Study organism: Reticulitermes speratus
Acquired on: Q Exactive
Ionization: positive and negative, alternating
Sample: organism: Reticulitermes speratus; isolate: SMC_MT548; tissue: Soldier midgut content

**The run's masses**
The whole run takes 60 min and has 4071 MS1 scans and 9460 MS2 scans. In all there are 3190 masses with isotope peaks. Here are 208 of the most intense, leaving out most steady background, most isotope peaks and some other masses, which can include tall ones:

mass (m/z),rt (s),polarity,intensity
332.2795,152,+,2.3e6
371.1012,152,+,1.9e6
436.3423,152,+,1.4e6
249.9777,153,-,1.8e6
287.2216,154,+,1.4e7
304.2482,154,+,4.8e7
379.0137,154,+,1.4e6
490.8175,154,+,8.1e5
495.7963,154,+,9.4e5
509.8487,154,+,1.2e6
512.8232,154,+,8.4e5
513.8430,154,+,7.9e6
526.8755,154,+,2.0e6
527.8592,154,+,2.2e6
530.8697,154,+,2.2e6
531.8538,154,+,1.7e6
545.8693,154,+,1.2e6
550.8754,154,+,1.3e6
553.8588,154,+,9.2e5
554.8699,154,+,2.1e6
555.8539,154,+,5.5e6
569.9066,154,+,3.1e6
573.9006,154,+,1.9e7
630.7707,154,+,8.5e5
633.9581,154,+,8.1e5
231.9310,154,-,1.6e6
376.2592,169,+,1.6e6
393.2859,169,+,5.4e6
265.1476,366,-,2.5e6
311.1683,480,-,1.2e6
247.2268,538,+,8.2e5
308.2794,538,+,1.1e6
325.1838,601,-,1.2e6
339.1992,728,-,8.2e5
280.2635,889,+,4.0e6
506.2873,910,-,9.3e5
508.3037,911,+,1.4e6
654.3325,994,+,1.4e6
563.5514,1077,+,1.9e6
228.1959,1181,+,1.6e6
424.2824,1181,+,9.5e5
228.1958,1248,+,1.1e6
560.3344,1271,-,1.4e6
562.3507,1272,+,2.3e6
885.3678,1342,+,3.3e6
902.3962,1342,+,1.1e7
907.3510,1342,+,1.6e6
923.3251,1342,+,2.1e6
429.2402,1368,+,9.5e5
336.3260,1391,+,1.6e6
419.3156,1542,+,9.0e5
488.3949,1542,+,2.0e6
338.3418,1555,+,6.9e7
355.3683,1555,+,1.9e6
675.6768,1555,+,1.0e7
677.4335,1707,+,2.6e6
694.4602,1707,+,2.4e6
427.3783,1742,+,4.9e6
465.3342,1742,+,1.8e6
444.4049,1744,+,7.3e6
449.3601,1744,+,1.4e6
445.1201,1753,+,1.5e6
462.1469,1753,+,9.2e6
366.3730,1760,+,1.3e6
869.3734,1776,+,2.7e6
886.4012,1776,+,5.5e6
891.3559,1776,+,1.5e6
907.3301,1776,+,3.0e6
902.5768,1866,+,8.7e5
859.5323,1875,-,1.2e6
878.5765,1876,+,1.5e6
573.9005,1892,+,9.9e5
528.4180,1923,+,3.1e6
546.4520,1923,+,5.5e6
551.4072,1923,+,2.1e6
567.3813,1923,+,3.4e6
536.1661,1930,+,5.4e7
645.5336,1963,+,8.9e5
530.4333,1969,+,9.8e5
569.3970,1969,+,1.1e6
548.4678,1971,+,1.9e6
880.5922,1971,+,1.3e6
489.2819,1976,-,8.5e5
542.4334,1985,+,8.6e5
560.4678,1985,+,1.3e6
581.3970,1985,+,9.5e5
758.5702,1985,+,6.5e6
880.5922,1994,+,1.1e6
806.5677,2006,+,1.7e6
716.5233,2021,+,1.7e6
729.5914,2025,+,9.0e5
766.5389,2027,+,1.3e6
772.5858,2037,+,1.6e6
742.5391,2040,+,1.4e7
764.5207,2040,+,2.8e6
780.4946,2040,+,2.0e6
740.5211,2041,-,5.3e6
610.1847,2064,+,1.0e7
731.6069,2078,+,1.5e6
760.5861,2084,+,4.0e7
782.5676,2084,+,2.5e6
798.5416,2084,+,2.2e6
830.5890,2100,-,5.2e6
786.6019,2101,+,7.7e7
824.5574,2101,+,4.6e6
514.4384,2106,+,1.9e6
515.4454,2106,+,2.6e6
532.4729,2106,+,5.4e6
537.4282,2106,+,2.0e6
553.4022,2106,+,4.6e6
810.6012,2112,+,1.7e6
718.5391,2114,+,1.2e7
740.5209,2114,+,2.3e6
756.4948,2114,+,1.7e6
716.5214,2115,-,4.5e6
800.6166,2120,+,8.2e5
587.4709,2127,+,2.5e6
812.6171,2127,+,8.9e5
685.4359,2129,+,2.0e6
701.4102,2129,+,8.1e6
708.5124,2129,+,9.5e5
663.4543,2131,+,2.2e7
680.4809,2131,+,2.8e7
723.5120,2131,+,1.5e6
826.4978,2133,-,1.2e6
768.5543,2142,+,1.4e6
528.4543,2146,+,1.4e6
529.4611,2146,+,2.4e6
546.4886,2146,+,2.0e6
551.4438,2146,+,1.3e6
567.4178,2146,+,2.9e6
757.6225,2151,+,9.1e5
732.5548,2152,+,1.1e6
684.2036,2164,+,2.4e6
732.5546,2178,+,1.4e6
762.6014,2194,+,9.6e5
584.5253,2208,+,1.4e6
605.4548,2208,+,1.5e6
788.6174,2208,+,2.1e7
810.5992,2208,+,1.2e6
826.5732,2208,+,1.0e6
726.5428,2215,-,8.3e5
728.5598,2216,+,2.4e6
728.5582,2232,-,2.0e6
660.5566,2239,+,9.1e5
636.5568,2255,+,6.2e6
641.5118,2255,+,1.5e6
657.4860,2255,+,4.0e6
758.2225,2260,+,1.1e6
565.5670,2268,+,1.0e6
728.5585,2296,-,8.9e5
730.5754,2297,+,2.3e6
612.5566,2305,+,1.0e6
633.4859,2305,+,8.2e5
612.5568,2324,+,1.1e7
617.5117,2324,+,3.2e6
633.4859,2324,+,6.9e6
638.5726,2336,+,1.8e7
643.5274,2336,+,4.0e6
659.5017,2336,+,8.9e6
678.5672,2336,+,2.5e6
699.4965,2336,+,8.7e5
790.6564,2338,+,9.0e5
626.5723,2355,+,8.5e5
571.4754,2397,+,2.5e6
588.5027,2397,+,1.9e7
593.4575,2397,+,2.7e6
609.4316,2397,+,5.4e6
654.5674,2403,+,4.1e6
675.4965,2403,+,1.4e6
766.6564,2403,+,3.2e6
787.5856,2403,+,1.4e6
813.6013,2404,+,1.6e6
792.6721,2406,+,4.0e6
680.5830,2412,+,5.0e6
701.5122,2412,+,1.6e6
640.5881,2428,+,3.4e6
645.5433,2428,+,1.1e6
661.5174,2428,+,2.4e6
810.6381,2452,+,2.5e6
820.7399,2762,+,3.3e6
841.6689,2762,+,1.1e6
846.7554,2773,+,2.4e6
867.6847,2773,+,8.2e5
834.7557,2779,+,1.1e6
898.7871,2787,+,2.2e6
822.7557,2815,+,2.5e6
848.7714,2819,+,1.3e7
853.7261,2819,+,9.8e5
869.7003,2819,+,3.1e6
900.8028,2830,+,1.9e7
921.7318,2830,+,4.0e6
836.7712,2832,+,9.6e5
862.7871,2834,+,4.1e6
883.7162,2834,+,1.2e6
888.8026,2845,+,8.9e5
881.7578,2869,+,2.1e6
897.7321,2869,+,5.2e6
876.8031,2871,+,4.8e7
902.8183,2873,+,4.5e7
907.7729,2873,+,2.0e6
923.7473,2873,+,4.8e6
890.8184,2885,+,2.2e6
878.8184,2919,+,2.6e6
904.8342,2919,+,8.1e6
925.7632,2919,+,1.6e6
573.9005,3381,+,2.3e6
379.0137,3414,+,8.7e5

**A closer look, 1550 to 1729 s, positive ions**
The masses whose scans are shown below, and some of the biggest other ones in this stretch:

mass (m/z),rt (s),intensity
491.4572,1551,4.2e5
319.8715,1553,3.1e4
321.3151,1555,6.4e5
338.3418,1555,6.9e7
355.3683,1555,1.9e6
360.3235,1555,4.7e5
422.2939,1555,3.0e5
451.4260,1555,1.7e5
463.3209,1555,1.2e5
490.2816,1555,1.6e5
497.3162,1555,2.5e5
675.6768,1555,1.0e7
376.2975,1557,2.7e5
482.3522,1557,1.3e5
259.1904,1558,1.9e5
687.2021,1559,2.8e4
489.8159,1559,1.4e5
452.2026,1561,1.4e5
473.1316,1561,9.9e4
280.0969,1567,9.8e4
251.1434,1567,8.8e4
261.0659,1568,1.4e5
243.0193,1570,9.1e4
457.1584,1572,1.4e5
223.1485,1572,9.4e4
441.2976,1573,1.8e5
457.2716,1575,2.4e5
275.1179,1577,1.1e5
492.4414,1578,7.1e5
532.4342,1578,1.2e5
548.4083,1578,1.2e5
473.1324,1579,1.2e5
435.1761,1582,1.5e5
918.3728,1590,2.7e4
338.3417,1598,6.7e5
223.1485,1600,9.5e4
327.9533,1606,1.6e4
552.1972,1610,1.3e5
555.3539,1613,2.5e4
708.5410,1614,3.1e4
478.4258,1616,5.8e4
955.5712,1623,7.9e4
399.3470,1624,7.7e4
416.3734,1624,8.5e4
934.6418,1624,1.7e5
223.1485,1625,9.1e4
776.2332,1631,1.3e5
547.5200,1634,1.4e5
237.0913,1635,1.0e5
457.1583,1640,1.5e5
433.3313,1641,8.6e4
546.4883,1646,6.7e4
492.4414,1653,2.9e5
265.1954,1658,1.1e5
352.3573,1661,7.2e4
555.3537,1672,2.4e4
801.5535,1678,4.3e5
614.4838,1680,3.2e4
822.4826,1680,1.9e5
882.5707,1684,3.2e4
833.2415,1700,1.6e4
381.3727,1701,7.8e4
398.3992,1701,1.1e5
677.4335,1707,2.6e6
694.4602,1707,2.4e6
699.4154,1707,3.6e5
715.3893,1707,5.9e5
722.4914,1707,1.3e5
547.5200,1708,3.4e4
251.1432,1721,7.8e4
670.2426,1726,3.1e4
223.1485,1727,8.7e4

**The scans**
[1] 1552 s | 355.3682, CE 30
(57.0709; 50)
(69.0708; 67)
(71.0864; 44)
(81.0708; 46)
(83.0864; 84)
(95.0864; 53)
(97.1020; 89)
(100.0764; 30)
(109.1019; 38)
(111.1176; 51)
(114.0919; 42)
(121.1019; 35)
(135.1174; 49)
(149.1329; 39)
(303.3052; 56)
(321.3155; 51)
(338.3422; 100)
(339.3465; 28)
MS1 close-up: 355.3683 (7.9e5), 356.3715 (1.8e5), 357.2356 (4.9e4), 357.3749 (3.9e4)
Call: A weak lead: FA 22:1 amide, C22H43NO, [M+NH4]+.
Fragment ions: 57.0709 = C4H9+; 69.0708 = C5H9+; 71.0864 = C5H11+; 81.0708 = C6H9+; 83.0864 = C6H11+; 95.0864 = C7H11+; 97.1020 = C7H13+; 100.0764 = C5H10NO+; 109.1019 = C8H13+; 111.1176 = C8H15+; 114.0919 = C6H12NO+; 121.1019 = C9H13+; 135.1174 = C10H15+; 149.1329 = C11H17+; 338.3422 = C22H44NO+ (loss of NH3)

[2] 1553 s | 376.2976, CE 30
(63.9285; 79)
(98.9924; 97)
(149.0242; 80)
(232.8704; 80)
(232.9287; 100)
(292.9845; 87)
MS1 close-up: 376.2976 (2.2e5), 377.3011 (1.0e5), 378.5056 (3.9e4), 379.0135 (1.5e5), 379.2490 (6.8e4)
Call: Appears at about the same time as scan 1, and together they fit one molecule, C22H43NO, as [M+NH4]+ there and [M+K]+ here. So this ion is probably C22H43KNO+.

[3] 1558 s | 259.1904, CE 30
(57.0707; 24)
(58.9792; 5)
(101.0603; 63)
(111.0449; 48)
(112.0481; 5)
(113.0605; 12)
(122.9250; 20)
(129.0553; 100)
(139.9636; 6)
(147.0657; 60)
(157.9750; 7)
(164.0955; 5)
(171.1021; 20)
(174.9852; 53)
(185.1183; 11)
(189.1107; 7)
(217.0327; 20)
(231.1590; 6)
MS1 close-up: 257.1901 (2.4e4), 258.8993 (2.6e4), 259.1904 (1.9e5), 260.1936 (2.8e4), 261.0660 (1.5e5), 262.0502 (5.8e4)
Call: [M+H]+ of C14H26O4; best candidate, uncertain: dibutyladipate, CCCCOC(=O)CCCCC(=O)OCCCC.
Ranked candidates for C14H26O4 [M+H]+: dibutyladipate, CCCCOC(=O)CCCCC(=O)OCCCC, p=55%; Diisobutyl adipate, CC(C)COC(=O)CCCCC(=O)OCC(C)C, p=19%; none of these, p=26%
Fragment ions: 57.0707 = C4H9+; 101.0603 = C5H9O2+; 111.0449 = C6H7O2+; 113.0605 = C6H9O2+; 129.0553 = C6H9O3+; 147.0657 = C6H11O4+; 171.1021 = C9H15O3+ (loss of C5H12O); 185.1183 = C10H17O3+ (loss of C4H10O); 231.1590 = C12H23O4+ (loss of C2H4)

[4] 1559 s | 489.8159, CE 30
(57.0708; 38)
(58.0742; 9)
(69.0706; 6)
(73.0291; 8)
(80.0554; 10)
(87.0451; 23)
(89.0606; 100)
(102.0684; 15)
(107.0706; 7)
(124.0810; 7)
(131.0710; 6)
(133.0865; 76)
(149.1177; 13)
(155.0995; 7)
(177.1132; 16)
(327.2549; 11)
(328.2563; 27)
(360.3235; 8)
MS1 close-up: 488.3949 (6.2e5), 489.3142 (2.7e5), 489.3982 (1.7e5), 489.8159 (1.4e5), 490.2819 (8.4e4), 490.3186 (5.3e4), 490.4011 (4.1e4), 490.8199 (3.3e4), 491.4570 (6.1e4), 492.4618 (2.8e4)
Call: No confident match or formula. The spectrum may be mixed.

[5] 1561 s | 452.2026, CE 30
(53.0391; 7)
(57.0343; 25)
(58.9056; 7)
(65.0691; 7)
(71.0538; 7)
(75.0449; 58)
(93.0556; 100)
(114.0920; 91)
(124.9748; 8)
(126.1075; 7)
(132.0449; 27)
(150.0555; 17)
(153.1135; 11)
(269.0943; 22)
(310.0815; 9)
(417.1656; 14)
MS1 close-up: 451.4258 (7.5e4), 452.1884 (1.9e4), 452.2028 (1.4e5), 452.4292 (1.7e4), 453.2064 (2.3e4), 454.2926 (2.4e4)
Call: Ion C21H30N3O8+, likely [M+NH4]+ of C21H26N2O8; structure open. Likely class: Benzene and substituted derivatives. A better scan would help confirm this.
Ranked candidates for C21H26N2O8 [M+NH4]+: O=C(Nc1ccc(Cc2ccc(NC(=O)OCC(O)CO)cc2)cc1)OCC(O)CO (in silico), p=17%; O=C(Nc1ccc(Cc2ccc(NC(=O)OC(CO)CO)cc2)cc1)OC(CO)CO, p=5%; none of these, p=78%
Fragment ions: 53.0391 = C4H5+; 57.0343 = C3H5O+; 75.0449 = C3H7O2+; 93.0556 = C3H9O3+; 114.0920 = C6H12NO+; 132.0449 = C8H6NO+; 150.0555 = C8H8NO2+

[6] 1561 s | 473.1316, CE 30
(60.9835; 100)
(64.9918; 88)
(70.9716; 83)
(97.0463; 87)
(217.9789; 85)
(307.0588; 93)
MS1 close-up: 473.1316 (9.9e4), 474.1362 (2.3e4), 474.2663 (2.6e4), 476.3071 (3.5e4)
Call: Ion formula probably C21H26KN2O8+. Another ion of the same compound would help confirm this. Much of the strong signal is not assigned to this ion.

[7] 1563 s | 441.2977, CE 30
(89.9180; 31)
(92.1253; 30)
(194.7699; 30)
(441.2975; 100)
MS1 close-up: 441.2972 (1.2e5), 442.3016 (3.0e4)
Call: Ion formula C26H42NaO4+; adduct and structure open. Another ion of the same compound would help confirm this.

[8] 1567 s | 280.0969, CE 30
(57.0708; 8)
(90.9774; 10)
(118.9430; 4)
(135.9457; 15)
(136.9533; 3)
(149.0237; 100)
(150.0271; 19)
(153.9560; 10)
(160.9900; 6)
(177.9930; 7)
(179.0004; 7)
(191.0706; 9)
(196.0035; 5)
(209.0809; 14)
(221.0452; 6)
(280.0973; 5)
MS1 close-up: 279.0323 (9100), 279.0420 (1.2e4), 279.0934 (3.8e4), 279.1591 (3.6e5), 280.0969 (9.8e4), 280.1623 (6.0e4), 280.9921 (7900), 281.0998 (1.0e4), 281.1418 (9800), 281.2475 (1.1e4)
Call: Formula candidates: C17H14NO3+, score 0.48.

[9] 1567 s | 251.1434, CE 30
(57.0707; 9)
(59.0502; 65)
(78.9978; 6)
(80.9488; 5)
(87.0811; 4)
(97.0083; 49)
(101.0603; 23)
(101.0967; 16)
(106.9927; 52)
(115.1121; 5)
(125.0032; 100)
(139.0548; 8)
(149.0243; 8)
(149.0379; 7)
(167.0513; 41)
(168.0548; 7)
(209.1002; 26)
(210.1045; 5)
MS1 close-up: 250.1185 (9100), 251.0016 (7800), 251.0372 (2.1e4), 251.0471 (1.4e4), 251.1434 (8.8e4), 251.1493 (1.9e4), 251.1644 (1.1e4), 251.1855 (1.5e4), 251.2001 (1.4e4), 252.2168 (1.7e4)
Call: Unknown. The spectrum may be mixed.

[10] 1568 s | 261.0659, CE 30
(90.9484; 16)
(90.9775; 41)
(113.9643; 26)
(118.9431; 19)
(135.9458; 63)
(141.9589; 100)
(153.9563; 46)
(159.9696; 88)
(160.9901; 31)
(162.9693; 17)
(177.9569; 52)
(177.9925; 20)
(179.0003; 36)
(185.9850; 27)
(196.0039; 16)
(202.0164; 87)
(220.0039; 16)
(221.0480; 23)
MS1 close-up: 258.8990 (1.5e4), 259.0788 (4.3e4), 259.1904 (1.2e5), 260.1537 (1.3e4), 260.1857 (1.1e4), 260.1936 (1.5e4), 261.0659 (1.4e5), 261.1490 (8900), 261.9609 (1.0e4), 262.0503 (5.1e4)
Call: Probably not a sample metabolite as such: iron adduct ion, FeC9H19NO4+.

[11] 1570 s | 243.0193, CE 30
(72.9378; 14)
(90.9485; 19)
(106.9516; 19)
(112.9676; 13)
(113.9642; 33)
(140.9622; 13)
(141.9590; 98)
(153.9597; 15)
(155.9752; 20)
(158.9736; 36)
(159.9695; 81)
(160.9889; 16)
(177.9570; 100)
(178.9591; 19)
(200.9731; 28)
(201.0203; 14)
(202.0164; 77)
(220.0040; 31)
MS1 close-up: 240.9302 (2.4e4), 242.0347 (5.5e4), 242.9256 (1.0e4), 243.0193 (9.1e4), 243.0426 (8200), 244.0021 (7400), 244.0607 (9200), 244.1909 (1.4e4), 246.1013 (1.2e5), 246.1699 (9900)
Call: Likely inorganic or metal-containing ion.

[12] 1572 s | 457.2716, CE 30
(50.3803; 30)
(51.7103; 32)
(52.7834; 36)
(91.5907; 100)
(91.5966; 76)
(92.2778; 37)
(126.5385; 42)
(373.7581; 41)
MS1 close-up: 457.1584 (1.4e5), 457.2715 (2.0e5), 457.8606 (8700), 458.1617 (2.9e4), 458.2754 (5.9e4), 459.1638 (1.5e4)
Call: Ion formula probably C26H42KO4+. Another ion of the same compound would help confirm this.

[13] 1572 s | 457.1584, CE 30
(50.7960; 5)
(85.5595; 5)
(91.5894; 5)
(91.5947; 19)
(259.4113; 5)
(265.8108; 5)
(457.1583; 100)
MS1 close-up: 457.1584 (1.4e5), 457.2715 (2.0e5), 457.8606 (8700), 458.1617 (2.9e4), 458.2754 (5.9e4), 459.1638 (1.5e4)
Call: Ion formula probably C21H26N2NaO8+. Another ion of the same compound would help confirm this. The spectrum may be mixed.

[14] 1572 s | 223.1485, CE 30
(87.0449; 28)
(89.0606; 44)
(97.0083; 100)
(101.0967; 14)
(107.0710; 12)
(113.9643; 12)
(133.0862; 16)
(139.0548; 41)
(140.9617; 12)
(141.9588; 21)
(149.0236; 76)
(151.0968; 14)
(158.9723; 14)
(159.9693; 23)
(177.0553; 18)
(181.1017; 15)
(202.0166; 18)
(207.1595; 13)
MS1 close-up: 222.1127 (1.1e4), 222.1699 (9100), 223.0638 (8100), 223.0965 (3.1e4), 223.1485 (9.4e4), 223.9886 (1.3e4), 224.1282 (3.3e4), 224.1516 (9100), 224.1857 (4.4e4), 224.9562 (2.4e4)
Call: Mass differences fit C3H6 to 181.1017.

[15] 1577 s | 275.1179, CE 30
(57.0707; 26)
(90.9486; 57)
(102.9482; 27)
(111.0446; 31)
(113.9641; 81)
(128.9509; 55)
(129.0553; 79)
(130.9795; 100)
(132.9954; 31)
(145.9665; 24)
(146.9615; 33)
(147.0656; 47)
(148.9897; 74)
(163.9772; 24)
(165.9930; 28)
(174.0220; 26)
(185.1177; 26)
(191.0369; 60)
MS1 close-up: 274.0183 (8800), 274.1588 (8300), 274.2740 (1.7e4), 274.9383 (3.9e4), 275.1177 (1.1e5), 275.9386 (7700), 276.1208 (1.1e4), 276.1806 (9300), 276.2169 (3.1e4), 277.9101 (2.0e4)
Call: Probably not a sample metabolite as such: iron adduct ion, FeC11H25NO3+.

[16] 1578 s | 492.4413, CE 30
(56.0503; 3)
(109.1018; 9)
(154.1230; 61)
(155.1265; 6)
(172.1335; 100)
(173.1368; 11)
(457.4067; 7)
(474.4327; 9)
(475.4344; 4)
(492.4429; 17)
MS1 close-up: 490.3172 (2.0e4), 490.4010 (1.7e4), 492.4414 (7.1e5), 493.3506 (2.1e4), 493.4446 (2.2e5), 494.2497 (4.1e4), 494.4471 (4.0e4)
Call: Ion formula probably C31H58NO3+.
Fragment ions: 109.1018 = C8H13+; 154.1230 = C9H16NO+; 172.1335 = C9H18NO2+; 457.4067 = C31H53O2+ (loss of H2O + NH3); 474.4327 = C31H56NO2+ (loss of H2O); 492.4429 = C31H58NO3+ precursor

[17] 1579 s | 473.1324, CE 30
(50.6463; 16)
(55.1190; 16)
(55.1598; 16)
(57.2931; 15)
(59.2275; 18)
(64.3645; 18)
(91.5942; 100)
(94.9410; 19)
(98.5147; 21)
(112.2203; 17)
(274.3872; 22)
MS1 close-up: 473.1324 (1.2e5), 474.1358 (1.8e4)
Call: Ion formula C21H26KN2O8+; adduct and structure open. Another ion of the same compound would help confirm this. Much of the strong signal is not assigned to this ion.

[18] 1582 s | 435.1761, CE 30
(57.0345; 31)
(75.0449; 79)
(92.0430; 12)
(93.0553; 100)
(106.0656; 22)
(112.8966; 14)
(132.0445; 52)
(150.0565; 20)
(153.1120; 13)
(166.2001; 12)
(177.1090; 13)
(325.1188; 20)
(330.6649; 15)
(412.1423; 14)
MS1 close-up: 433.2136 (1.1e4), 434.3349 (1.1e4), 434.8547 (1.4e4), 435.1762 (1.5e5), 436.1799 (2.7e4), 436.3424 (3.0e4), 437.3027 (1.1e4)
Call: Ion formula probably C21H27N2O8+. Another ion of the same compound would help confirm this.
Fragment ions: 57.0345 = C3H5O+; 75.0449 = C3H7O2+; 93.0553 = C3H9O3+; 106.0656 = C7H8N+; 132.0445 = C8H6NO+; 325.1188 = C18H17N2O4+

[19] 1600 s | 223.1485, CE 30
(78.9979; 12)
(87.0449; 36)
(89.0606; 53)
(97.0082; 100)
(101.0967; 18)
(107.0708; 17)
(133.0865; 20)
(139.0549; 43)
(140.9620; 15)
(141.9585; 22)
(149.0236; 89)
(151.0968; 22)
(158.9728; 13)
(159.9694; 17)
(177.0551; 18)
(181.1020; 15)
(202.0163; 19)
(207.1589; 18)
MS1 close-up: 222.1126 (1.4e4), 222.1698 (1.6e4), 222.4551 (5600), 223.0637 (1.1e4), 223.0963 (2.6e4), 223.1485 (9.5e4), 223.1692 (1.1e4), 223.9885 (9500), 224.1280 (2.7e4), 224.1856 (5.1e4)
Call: Mass differences fit C3H6 to 181.1020.

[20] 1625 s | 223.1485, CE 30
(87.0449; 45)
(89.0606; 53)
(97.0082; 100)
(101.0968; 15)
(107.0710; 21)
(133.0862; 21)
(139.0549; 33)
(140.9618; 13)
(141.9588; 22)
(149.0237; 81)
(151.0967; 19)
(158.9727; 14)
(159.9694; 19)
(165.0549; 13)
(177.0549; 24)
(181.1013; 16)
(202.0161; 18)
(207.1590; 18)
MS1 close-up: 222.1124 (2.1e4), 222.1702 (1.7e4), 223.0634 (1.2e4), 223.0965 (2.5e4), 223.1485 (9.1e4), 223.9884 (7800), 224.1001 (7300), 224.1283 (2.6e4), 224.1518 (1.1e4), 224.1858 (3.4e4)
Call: Mass differences fit C3H6 to 181.1013.

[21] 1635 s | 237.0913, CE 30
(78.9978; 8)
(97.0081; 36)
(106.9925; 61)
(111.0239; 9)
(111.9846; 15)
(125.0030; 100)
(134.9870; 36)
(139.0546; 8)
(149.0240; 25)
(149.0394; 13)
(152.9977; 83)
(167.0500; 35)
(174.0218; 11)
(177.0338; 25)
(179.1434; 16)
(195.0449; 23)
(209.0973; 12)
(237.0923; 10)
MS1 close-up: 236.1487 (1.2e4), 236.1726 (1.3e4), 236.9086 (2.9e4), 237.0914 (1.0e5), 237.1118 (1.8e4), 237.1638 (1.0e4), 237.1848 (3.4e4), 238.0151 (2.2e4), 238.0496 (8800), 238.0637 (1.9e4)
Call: Mass differences fit CO to 209.0973, C3H6 to 195.0449.

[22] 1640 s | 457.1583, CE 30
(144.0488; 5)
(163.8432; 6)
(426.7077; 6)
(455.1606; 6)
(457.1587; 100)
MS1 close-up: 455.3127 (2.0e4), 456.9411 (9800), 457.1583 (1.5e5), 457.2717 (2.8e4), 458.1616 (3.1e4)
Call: Ion formula C21H26N2NaO8+; adduct and structure open. Another ion of the same compound would help confirm this.

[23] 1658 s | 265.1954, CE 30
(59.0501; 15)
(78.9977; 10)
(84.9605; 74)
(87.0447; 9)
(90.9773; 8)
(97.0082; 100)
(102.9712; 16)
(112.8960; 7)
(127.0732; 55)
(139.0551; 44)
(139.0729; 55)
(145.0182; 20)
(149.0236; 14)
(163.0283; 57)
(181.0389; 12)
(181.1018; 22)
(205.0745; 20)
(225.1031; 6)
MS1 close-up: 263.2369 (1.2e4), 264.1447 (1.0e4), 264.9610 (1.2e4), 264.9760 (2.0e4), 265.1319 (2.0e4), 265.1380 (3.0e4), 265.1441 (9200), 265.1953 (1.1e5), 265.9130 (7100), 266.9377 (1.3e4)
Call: Unassigned.

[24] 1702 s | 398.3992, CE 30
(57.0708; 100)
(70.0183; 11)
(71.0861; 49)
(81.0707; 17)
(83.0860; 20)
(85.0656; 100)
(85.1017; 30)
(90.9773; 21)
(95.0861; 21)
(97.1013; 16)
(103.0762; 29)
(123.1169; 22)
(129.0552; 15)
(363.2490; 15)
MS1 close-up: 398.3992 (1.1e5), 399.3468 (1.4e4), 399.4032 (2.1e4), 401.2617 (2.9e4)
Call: Ion C25H52NO2+, likely [M+NH4]+ of C25H48O2; structure open.
Fragment ions: 57.0708 = C4H9+; 71.0861 = C5H11+; 81.0707 = C6H9+; 83.0860 = C6H11+; 85.0656 = C5H9O+; 85.1017 = C6H13+; 95.0861 = C7H11+; 97.1013 = C7H13+; 103.0762 = C5H11O2+; 123.1169 = C9H15+

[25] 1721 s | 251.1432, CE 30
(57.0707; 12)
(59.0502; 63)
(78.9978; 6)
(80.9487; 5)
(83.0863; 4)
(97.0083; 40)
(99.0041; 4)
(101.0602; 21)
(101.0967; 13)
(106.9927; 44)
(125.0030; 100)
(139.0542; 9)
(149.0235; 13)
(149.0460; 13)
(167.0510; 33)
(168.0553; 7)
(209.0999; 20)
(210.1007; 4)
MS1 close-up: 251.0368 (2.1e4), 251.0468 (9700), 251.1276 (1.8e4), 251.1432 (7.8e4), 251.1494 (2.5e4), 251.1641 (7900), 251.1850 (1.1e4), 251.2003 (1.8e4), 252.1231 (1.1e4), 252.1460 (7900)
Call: No annotation. The spectrum may be mixed.

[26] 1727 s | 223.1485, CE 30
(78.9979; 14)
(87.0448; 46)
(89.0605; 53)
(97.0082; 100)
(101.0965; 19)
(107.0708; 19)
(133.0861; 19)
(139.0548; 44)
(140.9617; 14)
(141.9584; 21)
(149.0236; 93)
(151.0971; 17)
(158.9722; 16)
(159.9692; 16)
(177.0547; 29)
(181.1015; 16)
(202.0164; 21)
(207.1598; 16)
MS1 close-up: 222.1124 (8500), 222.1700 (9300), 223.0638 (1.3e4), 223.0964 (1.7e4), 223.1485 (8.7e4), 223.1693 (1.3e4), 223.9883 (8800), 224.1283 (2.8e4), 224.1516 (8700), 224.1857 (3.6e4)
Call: Mass differences fit C3H6 to 181.1015.

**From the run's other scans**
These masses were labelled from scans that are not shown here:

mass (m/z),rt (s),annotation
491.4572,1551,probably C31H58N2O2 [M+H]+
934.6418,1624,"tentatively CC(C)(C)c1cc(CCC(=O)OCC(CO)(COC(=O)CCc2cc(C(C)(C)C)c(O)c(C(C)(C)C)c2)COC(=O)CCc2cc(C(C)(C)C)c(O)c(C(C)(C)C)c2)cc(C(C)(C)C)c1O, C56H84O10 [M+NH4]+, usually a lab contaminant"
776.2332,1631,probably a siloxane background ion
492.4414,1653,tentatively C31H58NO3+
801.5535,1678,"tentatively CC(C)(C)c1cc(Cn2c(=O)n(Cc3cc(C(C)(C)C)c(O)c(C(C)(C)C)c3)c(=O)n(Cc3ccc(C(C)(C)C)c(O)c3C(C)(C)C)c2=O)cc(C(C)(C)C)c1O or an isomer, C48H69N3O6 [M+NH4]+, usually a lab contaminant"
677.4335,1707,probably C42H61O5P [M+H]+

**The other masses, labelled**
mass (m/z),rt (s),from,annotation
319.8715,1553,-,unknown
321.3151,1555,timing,"probably [M+H-NH3]+ of the molecule that gives 355.3683 (tentatively FA 22:1 amide), usually a lab contaminant"
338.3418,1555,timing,"probably [M+H]+ of the molecule that gives 355.3683 (tentatively FA 22:1 amide), usually a lab contaminant"
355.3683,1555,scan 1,"tentatively FA 22:1 amide, C22H43NO [M+NH4]+, usually a lab contaminant"
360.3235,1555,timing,"probably [M+Na]+ of the molecule that gives 355.3683 (tentatively FA 22:1 amide), usually a lab contaminant"
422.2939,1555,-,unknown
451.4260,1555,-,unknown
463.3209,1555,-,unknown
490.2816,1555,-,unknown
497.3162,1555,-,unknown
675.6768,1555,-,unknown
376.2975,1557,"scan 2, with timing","probably [M+K]+ of the molecule that gives 355.3683 (tentatively FA 22:1 amide), usually a lab contaminant"
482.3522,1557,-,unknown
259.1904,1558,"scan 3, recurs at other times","tentatively dibutyladipate, C14H26O4 [M+H]+, usually a lab contaminant (perhaps background, or a peak's tail)"
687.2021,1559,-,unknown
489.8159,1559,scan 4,unknown
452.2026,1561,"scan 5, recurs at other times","probably C21H26N2O8 [M+NH4]+ (perhaps background, or a peak's tail)"
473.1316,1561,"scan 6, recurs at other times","tentatively C21H26KN2O8+ (the spectrum may be mixed) (perhaps background, or a peak's tail)"
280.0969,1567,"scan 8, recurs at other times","unknown (perhaps background, or a peak's tail)"
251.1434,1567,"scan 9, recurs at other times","unknown (perhaps background, or a peak's tail)"
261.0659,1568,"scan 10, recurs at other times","probably an iron adduct ion (perhaps background, or a peak's tail)"
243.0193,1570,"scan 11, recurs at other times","probably an inorganic or metal-containing ion (perhaps background, or a peak's tail)"
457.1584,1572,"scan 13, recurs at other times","tentatively C21H26N2NaO8+ (the spectrum may be mixed) (perhaps background, or a peak's tail)"
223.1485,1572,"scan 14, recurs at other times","unknown (perhaps background, or a peak's tail)"
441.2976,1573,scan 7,probably C26H42NaO4+
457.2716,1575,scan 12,tentatively C26H42KO4+
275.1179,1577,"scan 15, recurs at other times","probably an iron adduct ion (perhaps background, or a peak's tail)"
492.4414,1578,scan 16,tentatively C31H58NO3+
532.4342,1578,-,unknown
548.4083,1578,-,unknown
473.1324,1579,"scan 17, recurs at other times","probably C21H26KN2O8+ (the spectrum may be mixed) (perhaps background, or a peak's tail)"
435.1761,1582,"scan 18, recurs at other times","tentatively C21H27N2O8+ (perhaps background, or a peak's tail)"
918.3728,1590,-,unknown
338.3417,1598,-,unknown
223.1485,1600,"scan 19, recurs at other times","unknown (perhaps background, or a peak's tail)"
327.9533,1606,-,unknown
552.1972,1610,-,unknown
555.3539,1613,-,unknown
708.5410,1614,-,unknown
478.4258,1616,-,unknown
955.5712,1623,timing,"probably [M+K]+ of the molecule that gives 934.6418 (C56H84O10), usually a lab contaminant"
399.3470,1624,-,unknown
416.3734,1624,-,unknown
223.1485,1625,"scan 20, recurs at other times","unknown (perhaps background, or a peak's tail)"
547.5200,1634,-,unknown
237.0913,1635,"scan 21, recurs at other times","unknown (perhaps background, or a peak's tail)"
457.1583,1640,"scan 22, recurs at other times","probably C21H26N2NaO8+ (perhaps background, or a peak's tail)"
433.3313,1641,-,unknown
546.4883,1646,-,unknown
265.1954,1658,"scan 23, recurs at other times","unknown (perhaps background, or a peak's tail)"
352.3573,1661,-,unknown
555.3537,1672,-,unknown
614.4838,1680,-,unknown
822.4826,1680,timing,"probably [M+K]+ of the molecule that gives 801.5535 (C48H69N3O6), usually a lab contaminant"
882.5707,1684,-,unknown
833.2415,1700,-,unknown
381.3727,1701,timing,probably [M+H]+ of the molecule that gives 398.3992 (C25H48O2)
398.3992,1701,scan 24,probably C25H48O2 [M+NH4]+
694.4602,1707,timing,probably [M+NH4]+ of the molecule that gives 677.4335 (C42H61O5P)
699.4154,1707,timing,probably [M+Na]+ of the molecule that gives 677.4335 (C42H61O5P)
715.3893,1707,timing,probably [M+K]+ of the molecule that gives 677.4335 (C42H61O5P)
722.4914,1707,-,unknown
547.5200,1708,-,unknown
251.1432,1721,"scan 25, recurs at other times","unknown (perhaps background, or a peak's tail)"
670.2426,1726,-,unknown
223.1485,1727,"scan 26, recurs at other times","unknown (perhaps background, or a peak's tail)"

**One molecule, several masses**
- At 1555 s, 5 masses probably come from one molecule, tentatively FA 22:1 amide (C22H43NO), usually a lab contaminant: 355.3683 [M+NH4]+, 338.3418 [M+H]+, 360.3235 [M+Na]+, 376.2975 [M+K]+ and 321.3151 [M+H-NH3]+.
- At 1624 s, 2 masses probably come from one molecule, tentatively CC(C)(C)c1cc(CCC(=O)OCC(CO)(COC(=O)CCc2cc(C(C)(C)C)c(O)c(C(C)(C)C)c2)COC(=O)CCc2cc(C(C)(C)C)c(O)c(C(C)(C)C)c2)cc(C(C)(C)C)c1O (C56H84O10), usually a lab contaminant: 934.6418 [M+NH4]+ and 955.5712 [M+K]+.
- At 1678 s, 2 masses probably come from one molecule, tentatively CC(C)(C)c1cc(Cn2c(=O)n(Cc3cc(C(C)(C)C)c(O)c(C(C)(C)C)c3)c(=O)n(Cc3ccc(C(C)(C)C)c(O)c3C(C)(C)C)c2=O)cc(C(C)(C)C)c1O or an isomer (C48H69N3O6), usually a lab contaminant: 801.5535 [M+NH4]+ and 822.4826 [M+K]+.
- At 1701 s, 2 masses probably come from one molecule, C25H48O2: 398.3992 [M+NH4]+ and 381.3727 [M+H]+.
- At 1707 s, 4 masses probably come from one molecule, C42H61O5P: 677.4335 [M+H]+, 699.4154 [M+Na]+, 694.4602 [M+NH4]+ and 715.3893 [M+K]+.